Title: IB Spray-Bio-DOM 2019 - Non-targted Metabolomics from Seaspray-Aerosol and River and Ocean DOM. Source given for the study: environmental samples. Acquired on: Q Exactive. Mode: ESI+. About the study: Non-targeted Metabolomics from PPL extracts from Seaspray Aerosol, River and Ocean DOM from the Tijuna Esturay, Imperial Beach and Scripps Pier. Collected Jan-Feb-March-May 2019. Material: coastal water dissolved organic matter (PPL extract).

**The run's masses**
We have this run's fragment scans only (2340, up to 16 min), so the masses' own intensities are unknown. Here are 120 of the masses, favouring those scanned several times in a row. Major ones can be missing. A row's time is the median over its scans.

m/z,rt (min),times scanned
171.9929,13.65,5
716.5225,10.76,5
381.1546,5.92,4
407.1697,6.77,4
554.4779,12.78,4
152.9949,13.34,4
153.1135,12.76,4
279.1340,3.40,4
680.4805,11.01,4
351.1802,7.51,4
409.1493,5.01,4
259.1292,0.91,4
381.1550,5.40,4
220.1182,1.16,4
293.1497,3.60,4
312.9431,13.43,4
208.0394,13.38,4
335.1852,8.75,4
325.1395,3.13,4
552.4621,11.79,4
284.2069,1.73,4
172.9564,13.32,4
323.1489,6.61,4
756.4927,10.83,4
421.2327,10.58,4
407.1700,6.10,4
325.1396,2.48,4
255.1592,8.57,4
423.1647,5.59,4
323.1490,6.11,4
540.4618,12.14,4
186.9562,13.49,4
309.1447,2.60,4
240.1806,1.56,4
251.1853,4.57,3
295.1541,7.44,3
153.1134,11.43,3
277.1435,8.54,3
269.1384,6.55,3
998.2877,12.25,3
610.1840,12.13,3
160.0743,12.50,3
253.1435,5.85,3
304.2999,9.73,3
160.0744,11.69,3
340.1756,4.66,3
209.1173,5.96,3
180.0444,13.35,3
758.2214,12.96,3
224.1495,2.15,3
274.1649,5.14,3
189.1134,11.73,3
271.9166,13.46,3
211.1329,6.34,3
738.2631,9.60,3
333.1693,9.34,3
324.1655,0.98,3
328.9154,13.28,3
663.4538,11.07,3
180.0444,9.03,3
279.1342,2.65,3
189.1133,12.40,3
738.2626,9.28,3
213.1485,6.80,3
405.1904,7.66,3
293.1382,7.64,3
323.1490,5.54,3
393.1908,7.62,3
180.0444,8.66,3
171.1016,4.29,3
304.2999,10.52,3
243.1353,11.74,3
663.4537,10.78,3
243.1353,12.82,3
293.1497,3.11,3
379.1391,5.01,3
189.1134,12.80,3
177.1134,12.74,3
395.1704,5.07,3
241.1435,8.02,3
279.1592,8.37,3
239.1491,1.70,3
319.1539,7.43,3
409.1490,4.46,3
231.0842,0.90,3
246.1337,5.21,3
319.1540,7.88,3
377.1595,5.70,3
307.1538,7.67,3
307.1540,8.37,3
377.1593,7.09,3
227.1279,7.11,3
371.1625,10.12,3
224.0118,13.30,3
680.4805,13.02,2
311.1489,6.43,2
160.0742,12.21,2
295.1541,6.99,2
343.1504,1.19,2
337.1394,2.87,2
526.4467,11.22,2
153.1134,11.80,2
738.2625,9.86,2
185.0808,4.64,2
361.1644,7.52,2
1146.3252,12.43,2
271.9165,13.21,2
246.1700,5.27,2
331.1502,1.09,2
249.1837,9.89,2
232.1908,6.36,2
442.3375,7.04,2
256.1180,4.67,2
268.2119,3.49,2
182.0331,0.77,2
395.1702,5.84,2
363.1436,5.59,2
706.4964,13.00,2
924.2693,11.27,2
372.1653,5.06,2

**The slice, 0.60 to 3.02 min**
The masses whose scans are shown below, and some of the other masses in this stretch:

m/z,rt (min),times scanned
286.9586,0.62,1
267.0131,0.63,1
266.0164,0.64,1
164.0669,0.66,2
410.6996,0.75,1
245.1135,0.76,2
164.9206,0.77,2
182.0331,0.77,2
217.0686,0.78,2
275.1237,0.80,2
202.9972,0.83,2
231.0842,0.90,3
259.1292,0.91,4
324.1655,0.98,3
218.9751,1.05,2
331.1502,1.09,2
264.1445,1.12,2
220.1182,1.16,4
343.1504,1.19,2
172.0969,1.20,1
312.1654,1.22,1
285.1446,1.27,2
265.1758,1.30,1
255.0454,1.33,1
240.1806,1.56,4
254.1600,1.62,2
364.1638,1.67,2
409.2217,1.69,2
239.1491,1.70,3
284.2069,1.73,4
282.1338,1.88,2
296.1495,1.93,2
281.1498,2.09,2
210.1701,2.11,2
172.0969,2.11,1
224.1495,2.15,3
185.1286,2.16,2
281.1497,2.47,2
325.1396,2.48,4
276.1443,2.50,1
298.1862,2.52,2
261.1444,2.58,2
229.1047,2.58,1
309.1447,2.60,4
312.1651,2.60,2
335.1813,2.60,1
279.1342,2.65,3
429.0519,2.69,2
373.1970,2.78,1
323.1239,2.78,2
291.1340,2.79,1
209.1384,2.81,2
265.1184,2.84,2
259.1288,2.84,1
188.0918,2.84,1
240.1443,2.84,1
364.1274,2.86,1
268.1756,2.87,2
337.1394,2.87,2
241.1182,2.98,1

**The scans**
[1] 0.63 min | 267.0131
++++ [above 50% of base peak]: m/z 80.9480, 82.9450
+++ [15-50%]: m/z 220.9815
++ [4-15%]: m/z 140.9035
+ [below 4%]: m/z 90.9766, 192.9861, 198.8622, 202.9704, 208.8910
Likely inorganic or metal-containing ion.

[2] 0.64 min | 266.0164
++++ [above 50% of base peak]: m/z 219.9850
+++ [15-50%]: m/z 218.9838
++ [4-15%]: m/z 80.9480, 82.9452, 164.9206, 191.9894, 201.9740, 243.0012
Likely inorganic or metal-containing ion.

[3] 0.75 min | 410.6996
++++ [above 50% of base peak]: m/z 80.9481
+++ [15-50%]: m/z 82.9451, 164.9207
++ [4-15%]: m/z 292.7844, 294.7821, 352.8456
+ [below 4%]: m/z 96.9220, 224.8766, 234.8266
Likely inorganic or metal-containing ion.

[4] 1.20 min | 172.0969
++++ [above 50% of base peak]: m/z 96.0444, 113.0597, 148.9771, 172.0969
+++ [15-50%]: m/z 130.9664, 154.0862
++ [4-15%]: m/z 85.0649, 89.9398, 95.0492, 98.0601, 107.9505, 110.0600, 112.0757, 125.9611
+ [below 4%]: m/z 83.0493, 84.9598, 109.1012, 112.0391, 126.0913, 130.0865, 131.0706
Best ion formula, uncertain: C8H14NO3+.
Peaks:
- 85.0649: C5H9O+ (C3H5NO2 lost)
- 95.0492: C6H7O+ (C2H7NO2 lost)
- 96.0444: C5H6NO+ (C3H8O2 lost)
- 98.0601: C5H8NO+ (C3H6O2 lost)
- 110.0600: C6H8NO+ (C2H6O2 lost)
- 112.0757: C6H10NO+ (C2H4O2 lost)
- 113.0597: C6H9O2+ (C2H5NO lost)
- 130.0865: C6H12NO2+ (C2H2O lost)
- 131.0706: C6H11O3+ (C2H3N lost)
- 154.0862: C8H12NO2+ (H2O lost)
- 172.0969: C8H14NO3+ precursor

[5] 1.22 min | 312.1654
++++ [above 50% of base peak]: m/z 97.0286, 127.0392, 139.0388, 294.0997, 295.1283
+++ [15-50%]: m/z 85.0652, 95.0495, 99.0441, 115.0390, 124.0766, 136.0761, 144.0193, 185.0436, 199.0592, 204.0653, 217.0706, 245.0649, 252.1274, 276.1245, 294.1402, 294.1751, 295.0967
Best ion formula, uncertain: C12H26NO8+. This ion alone may not settle the call.
Peaks:
- 85.0652: C5H9O+
- 95.0495: C6H7O+
- 97.0286: C5H5O2+
- 99.0441: C5H7O2+
- 115.0390: C5H7O3+
- 124.0766: C7H10NO+
- 127.0392: C6H7O3+
- 136.0761: C8H10NO+
- 139.0388: C7H7O3+
- 217.0706: C9H13O6+

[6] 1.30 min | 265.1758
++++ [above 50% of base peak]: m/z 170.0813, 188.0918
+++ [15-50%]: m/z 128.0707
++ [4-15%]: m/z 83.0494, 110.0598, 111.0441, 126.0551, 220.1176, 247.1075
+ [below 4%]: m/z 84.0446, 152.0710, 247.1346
Ion C11H25N2O5+, likely [M+NH4]+ of C11H21NO5; structure open.
Peaks:
- 83.0494: C5H7O+
- 110.0598: C6H8NO+
- 111.0441: C6H7O2+
- 126.0551: C6H8NO2+
- 128.0707: C6H10NO2+
- 170.0813: C8H12NO3+
- 188.0918: C8H14NO4+
- 220.1176: C9H18NO5+ (C2H7N lost)

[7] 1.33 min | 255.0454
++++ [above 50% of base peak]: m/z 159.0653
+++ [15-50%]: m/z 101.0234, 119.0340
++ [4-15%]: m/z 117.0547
Small ions: 101.0234 C4H5O3+.

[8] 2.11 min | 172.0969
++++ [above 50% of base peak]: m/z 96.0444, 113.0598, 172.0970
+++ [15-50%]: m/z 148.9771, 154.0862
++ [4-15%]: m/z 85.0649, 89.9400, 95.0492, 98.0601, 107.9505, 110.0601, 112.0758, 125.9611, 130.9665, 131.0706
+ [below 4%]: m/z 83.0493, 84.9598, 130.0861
Best ion formula, uncertain: C8H14NO3+.
Peaks:
- 85.0649: C5H9O+ (C3H5NO2 lost)
- 95.0492: C6H7O+ (C2H7NO2 lost)
- 96.0444: C5H6NO+ (C3H8O2 lost)
- 98.0601: C5H8NO+ (C3H6O2 lost)
- 110.0601: C6H8NO+ (C2H6O2 lost)
- 112.0758: C6H10NO+ (C2H4O2 lost)
- 113.0598: C6H9O2+ (C2H5NO lost)
- 131.0706: C6H11O3+ (C2H3N lost)
- 154.0862: C8H12NO2+ (H2O lost)
- 172.0970: C8H14NO3+ precursor

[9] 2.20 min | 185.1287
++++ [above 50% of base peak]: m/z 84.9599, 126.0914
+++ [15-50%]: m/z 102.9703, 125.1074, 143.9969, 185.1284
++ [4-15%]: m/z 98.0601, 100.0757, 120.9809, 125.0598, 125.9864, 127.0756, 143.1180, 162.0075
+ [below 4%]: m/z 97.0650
[M+H]+ of C9H16N2O2; a weak lead is N-[3-(2-oxopyrrolidin-1-yl)propyl]acetamide, CC(=O)NCCCN1CCCC1=O or something close to it.
Ranked candidates for C9H16N2O2 [M+H]+:
- N-[3-(2-oxopyrrolidin-1-yl)propyl]acetamide, CC(=O)NCCCN1CCCC1=O, p=0.36
- something else, p=0.64
Peaks:
- 98.0601: C5H8NO+ (C4H9NO lost)
- 100.0757: C5H10NO+ (C4H7NO lost)
- 125.0598: C7H9O2+ (C2H8N2 lost)
- 125.1074: C7H13N2+ (C2H4O2 lost)
- 126.0914: C7H12NO+ (C2H5NO lost)
- 127.0756: C7H11O2+ (C2H6N2 lost)
- 143.1180: C7H15N2O+ (C2H2O lost)
- 185.1284: C9H17N2O2+ precursor

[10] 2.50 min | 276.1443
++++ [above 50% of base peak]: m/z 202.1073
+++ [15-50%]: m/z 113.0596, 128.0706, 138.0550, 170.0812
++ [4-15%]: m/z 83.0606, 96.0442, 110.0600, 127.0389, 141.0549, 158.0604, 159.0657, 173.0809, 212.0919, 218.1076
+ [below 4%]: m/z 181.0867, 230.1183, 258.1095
Ion C12H22NO6+, likely [M+H]+ of C12H21NO6; structure open.
Ranked candidates for C12H21NO6 [M+H]+:
- methyl 3-[bis(3-methoxy-3-oxopropyl)amino]propanoate, COC(=O)CCN(CCC(=O)OC)CCC(=O)OC, p=0.18
- something else, p=0.82
Peaks:
- 96.0442: C5H6NO+ (C7H16O5 lost)
- 110.0600: C6H8NO+ (C6H14O5 lost)
- 113.0596: C6H9O2+ (C6H13NO4 lost)
- 127.0389: C6H7O3+ (C6H15NO3 lost)
- 128.0706: C6H10NO2+ (C6H12O4 lost)
- 138.0550: C7H8NO2+
- 141.0549: C7H9O3+ (C5H13NO3 lost)
- 158.0604: C10H8NO+
- 159.0657: C7H11O4+ (C5H11NO2 lost)
- 170.0812: C8H12NO3+ (C4H10O3 lost)
- 173.0809: C8H13O4+ (C4H9NO2 lost)
- 202.1073: C9H16NO4+ (C3H6O2 lost)
- 212.0919: C10H14NO4+

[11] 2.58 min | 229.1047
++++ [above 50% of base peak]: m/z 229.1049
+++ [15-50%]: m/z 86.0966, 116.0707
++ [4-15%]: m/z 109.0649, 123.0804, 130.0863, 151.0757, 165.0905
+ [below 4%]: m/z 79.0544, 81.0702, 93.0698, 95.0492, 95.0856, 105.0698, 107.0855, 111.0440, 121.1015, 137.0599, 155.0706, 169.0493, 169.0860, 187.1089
Small ions: 155.0706 C8H11O3+, 105.0698 C8H9+, 93.0698 C7H9+, 86.0966 C5H12N+, 79.0544 C6H7+. Possible markers: 86.0966 (leucine or isoleucine immonium).

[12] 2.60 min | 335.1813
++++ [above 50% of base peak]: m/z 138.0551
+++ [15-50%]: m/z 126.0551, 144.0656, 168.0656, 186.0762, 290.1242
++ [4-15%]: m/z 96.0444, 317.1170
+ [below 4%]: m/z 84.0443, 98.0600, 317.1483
Best ion formula, uncertain: C14H27N2O7+. Class: Organooxygen compounds.
Peaks:
- 96.0444: C5H6NO+
- 126.0551: C6H8NO2+
- 138.0551: C7H8NO2+
- 144.0656: C6H10NO3+ (C8H17NO4 lost)
- 168.0656: C8H10NO3+
- 186.0762: C8H12NO4+ (C6H15NO3 lost)
- 290.1242: C12H20NO7+ (C2H7N lost)

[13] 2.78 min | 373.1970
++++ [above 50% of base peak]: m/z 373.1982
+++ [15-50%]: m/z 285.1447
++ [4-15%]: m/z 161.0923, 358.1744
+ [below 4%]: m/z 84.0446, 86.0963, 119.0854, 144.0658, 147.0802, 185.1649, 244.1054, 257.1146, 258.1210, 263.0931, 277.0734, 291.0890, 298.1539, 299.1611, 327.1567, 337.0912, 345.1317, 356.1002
Ion C17H29N2O7+, likely [M+H]+ of C17H28N2O7; structure open. Class: Carboxylic acids and derivatives. This scan alone may not settle the call.
Peaks:
- 84.0446: C4H6NO+
- 86.0963: C5H12N+
- 119.0854: C9H11+
- 144.0658: C6H10NO3+
- 147.0802: C10H11O+
- 161.0923: C6H13N2O3+
- 185.1649: C10H21N2O+ (C7H8O6 lost)
- 285.1447: C13H21N2O5+ (C4H8O2 lost)
- 299.1611: C14H23N2O5+ (C3H6O2 lost)
- 358.1744: C16H26N2O7+•
- 373.1982: C17H29N2O7+ precursor

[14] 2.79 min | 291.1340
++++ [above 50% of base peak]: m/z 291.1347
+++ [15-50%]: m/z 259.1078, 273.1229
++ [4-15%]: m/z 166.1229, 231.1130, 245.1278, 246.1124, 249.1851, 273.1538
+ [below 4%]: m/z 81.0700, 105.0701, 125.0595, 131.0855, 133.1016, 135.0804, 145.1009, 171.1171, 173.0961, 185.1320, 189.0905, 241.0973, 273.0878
Ion formula C15H19N2O4+; adduct and structure open.
Peaks:
- 81.0700: C6H9+
- 105.0701: C8H9+ (C7H10N2O4 lost)
- 125.0595: C7H9O2+ (C8H10N2O2 lost)
- 131.0855: C10H11+ (C5H8N2O4 lost)
- 133.1016: C10H13+ (C5H6N2O4 lost)
- 135.0804: C9H11O+ (C6H8N2O3 lost)
- 145.1009: C11H13+ (C4H6N2O4 lost)
- 166.1229: C10H16NO+ (C5H3NO3 lost)
- 171.1171: C13H15+ (C2H4N2O4 lost)
- 173.0961: C12H13O+ (C3H6N2O3 lost)
- 185.1320: C14H17+ (CH2N2O4 lost)
- 189.0905: C12H13O2+ (C3H6N2O2 lost)
- 231.1130: C13H15N2O2+ (C2H4O2 lost)
- 241.0973: C14H13N2O2+
- 245.1278: C14H17N2O2+ (CH2O2 lost)
- 246.1124: C14H16NO3+ (CH3NO lost)
- 259.1078: C14H15N2O3+ (CH4O lost)
- 273.1229: C15H17N2O3+ (H2O lost)
- 291.1347: C15H19N2O4+ precursor

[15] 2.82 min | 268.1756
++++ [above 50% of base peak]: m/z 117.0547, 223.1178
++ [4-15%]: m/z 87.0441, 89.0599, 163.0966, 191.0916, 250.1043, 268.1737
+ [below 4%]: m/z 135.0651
Ion C11H26NO6+, likely [M+NH4]+ of C11H22O6; structure open. Class: Carboxylic acids and derivatives.
Ranked candidates for C11H22O6 [M+NH4]+:
- methyl 2-[2-[2-(2-ethoxyethoxy)ethoxy]ethoxy]acetate, CCOCCOCCOCCOCC(=O)OC, p=0.11
- something else, p=0.89
Peaks:
- 87.0441: C4H7O2+
- 89.0599: C4H9O2+ (C7H17NO4 lost)
- 117.0547: C5H9O3+
- 163.0966: C7H15O4+ (C4H11NO2 lost)
- 191.0916: C8H15O5+
- 223.1178: C9H19O6+ (C2H7N lost)
- 268.1737: C11H26NO6+ precursor

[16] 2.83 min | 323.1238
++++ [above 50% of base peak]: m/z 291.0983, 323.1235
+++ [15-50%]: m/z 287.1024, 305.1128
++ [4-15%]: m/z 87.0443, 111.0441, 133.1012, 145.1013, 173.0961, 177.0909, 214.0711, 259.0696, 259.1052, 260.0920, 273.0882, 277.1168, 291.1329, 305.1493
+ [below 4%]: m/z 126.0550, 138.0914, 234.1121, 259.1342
Ion formula C15H19N2O6+; adduct and structure open.
Peaks:
- 87.0443: C4H7O2+
- 111.0441: C6H7O2+
- 126.0550: C6H8NO2+ (C9H11NO4 lost)
- 133.1012: C10H13+ (C5H6N2O6 lost)
- 138.0914: C8H12NO+ (C7H7NO5 lost)
- 145.1013: C11H13+ (C4H6N2O6 lost)
- 173.0961: C12H13O+ (C3H6N2O5 lost)
- 177.0909: C11H13O2+ (C4H6N2O4 lost)
- 214.0711: C9H12NO5+ (C6H7NO lost)
- 234.1121: C13H16NO3+ (C2H3NO3 lost)
- 260.0920: C14H14NO4+ (CH5NO2 lost)
- 273.0882: C14H13N2O4+
- 287.1024: C15H15N2O4+ (2 H2O lost)
- 291.0983: C14H15N2O5+ (CH4O lost)
- 305.1128: C15H17N2O5+ (H2O lost)
- 323.1235: C15H19N2O6+ precursor

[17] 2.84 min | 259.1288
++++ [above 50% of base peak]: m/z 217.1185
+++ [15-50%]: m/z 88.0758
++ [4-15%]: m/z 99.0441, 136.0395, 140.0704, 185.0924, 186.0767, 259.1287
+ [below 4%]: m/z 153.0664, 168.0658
Ion C11H19N2O5+, likely [M+H]+ of C11H18N2O5; structure open.
Peaks:
- 88.0758: C4H10NO+ (C7H9NO4 lost)
- 99.0441: C5H7O2+ (C6H12N2O3 lost)
- 136.0395: C7H6NO2+
- 140.0704: C7H10NO2+ (C4H9NO3 lost)
- 185.0924: C8H13N2O3+ (C3H6O2 lost)
- 186.0767: C8H12NO4+ (C3H7NO lost)
- 217.1185: C9H17N2O4+ (C2H2O lost)
- 259.1287: C11H19N2O5+ precursor

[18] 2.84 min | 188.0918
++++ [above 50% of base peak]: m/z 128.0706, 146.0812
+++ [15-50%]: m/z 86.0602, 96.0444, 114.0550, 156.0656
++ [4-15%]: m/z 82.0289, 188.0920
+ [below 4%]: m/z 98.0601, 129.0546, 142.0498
Ion C8H14NO4+, likely [M+H]+ of C8H13NO4; structure open.
Ranked candidates for C8H13NO4 [M+H]+:
- methyl (2S,4R)-1-acetyl-4-hydroxypyrrolidine-2-carboxylate, COC(=O)C1CC(O)CN1C(C)=O, p=0.09
- methyl (Z)-2-acetamido-4-methoxybut-2-enoate, COCC=C(NC(C)=O)C(=O)OC, p=0.06
- something else, p=0.85
Peaks:
- 82.0289: C4H4NO+ (C4H10O3 lost)
- 86.0602: C4H8NO+ (C4H6O3 lost)
- 96.0444: C5H6NO+ (C3H8O3 lost)
- 114.0550: C5H8NO2+ (C3H6O2 lost)
- 128.0706: C6H10NO2+ (C2H4O2 lost)
- 146.0812: C6H12NO3+ (C2H2O lost)
- 156.0656: C7H10NO3+ (CH4O lost)
- 188.0920: C8H14NO4+ precursor

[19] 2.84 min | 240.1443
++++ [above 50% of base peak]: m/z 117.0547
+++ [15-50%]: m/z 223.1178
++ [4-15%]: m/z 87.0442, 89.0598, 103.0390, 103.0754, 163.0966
Ion formula C9H22NO6+; adduct and structure open. Class: Carboxylic acids and derivatives.
Peaks:
- 87.0442: C4H7O2+
- 89.0598: C4H9O2+ (C5H13NO4 lost)
- 103.0390: C4H7O3+
- 103.0754: C5H11O2+ (C4H11NO4 lost)
- 117.0547: C5H9O3+
- 163.0966: C7H15O4+ (C2H7NO2 lost)
- 223.1178: C9H19O6+ (NH3 lost)

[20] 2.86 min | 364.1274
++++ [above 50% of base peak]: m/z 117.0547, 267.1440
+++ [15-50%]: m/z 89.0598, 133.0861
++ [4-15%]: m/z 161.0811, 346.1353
Ion C11H26NO10S+, likely [M+NH4]+ of C11H22O10S; structure open. Class: Organic sulfuric acids and derivatives.
Ranked candidates for C11H22O10S [M+NH4]+:
- COC(=O)COCCOCCOCCOCCOS(=O)(=O)O (in silico), p=0.22
- something else, p=0.78
Peaks:
- 89.0598: C4H9O2+
- 117.0547: C5H9O3+
- 133.0861: C6H13O3+
- 161.0811: C7H13O4+
- 267.1440: C11H23O7+ (H3NO3S lost)

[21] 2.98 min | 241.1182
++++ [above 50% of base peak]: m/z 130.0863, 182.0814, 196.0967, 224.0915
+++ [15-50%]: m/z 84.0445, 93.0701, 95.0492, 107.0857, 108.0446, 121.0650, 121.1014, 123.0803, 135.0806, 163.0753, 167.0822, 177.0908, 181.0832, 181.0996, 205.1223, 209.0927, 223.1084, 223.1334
Tentative formulas, best first: C11H17N2O4+, score 0.95. Top candidate: [M+H]+ of C11H16N2O4. Under C11H17N2O4+: assigned ions: 224.0915 C11H14NO4+, 223.1084 C11H15N2O3+, 209.0927 C10H13N2O3+, 196.0967 C10H14NO3+, 182.0814 C9H12NO3+, 167.0822 C8H11N2O2+, 163.0753 C10H11O2+, 135.0806 C9H11O+, 130.0863 C6H12NO2+, 123.0803 C8H11O+, 121.1014 C9H13+, 121.0650 C8H9O+, 108.0446 C6H6NO+, 107.0857 C8H11+, 95.0492 C6H7O+, 93.0701 C7H9+, 84.0445 C4H6NO+. Mass differences fit NH3 to 224.0915, H2O to 223.1084, CH4O to 209.0927, CH3NO to 196.0967.

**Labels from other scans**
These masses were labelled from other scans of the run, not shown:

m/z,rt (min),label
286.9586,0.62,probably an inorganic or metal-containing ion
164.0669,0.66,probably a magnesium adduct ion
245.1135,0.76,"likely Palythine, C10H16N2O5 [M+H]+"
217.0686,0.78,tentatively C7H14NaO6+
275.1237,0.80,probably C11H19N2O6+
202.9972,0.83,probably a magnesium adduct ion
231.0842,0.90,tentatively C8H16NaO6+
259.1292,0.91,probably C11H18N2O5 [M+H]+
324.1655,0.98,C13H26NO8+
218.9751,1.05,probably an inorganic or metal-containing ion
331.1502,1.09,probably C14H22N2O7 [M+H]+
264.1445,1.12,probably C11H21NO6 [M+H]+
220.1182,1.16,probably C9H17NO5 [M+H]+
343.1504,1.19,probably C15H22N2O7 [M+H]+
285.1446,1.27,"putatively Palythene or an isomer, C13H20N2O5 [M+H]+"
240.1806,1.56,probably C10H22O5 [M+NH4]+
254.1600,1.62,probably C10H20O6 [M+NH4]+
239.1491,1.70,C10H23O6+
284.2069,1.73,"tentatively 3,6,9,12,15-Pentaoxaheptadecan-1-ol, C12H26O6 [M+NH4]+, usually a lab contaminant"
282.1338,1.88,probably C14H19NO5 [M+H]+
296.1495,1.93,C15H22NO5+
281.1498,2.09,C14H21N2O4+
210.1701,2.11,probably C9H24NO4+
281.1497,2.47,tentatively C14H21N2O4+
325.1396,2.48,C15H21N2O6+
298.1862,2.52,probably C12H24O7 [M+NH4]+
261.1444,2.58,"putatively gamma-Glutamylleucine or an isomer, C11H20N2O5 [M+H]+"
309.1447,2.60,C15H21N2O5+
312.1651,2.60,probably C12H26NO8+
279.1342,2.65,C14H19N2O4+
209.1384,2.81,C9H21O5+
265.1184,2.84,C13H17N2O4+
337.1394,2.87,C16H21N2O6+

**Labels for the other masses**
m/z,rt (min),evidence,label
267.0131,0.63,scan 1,probably an inorganic or metal-containing ion
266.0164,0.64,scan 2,probably an inorganic or metal-containing ion
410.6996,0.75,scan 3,probably an inorganic or metal-containing ion
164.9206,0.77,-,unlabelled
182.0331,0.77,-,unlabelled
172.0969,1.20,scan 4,tentatively C8H14NO3+
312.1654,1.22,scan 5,tentatively C12H26NO8+
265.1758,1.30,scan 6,probably C11H21NO5 [M+NH4]+
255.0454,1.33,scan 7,unlabelled
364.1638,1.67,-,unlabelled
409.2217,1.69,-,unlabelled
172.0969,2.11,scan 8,tentatively C8H14NO3+
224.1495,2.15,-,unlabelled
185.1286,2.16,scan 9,"tentatively N-[3-(2-oxopyrrolidin-1-yl)propyl]acetamide or an isomer, C9H16N2O2 [M+H]+"
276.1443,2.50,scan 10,probably C12H21NO6 [M+H]+
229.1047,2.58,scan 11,unlabelled
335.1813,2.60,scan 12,tentatively C14H27N2O7+
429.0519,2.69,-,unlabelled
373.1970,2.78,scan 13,probably C17H28N2O7 [M+H]+
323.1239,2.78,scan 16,C15H19N2O6+
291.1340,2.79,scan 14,C15H19N2O4+
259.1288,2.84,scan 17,probably C11H18N2O5 [M+H]+
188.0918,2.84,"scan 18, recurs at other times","probably C8H13NO4 [M+H]+ (perhaps background, or a peak's tail)"
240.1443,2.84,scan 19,"C9H22NO6+, in a PEG-type series, so probably a contaminant"
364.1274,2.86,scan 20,probably C11H22O10S [M+NH4]+
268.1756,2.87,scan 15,"probably C11H22O6 [M+NH4]+, in a PEG-type series, so probably a contaminant"
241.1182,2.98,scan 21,unlabelled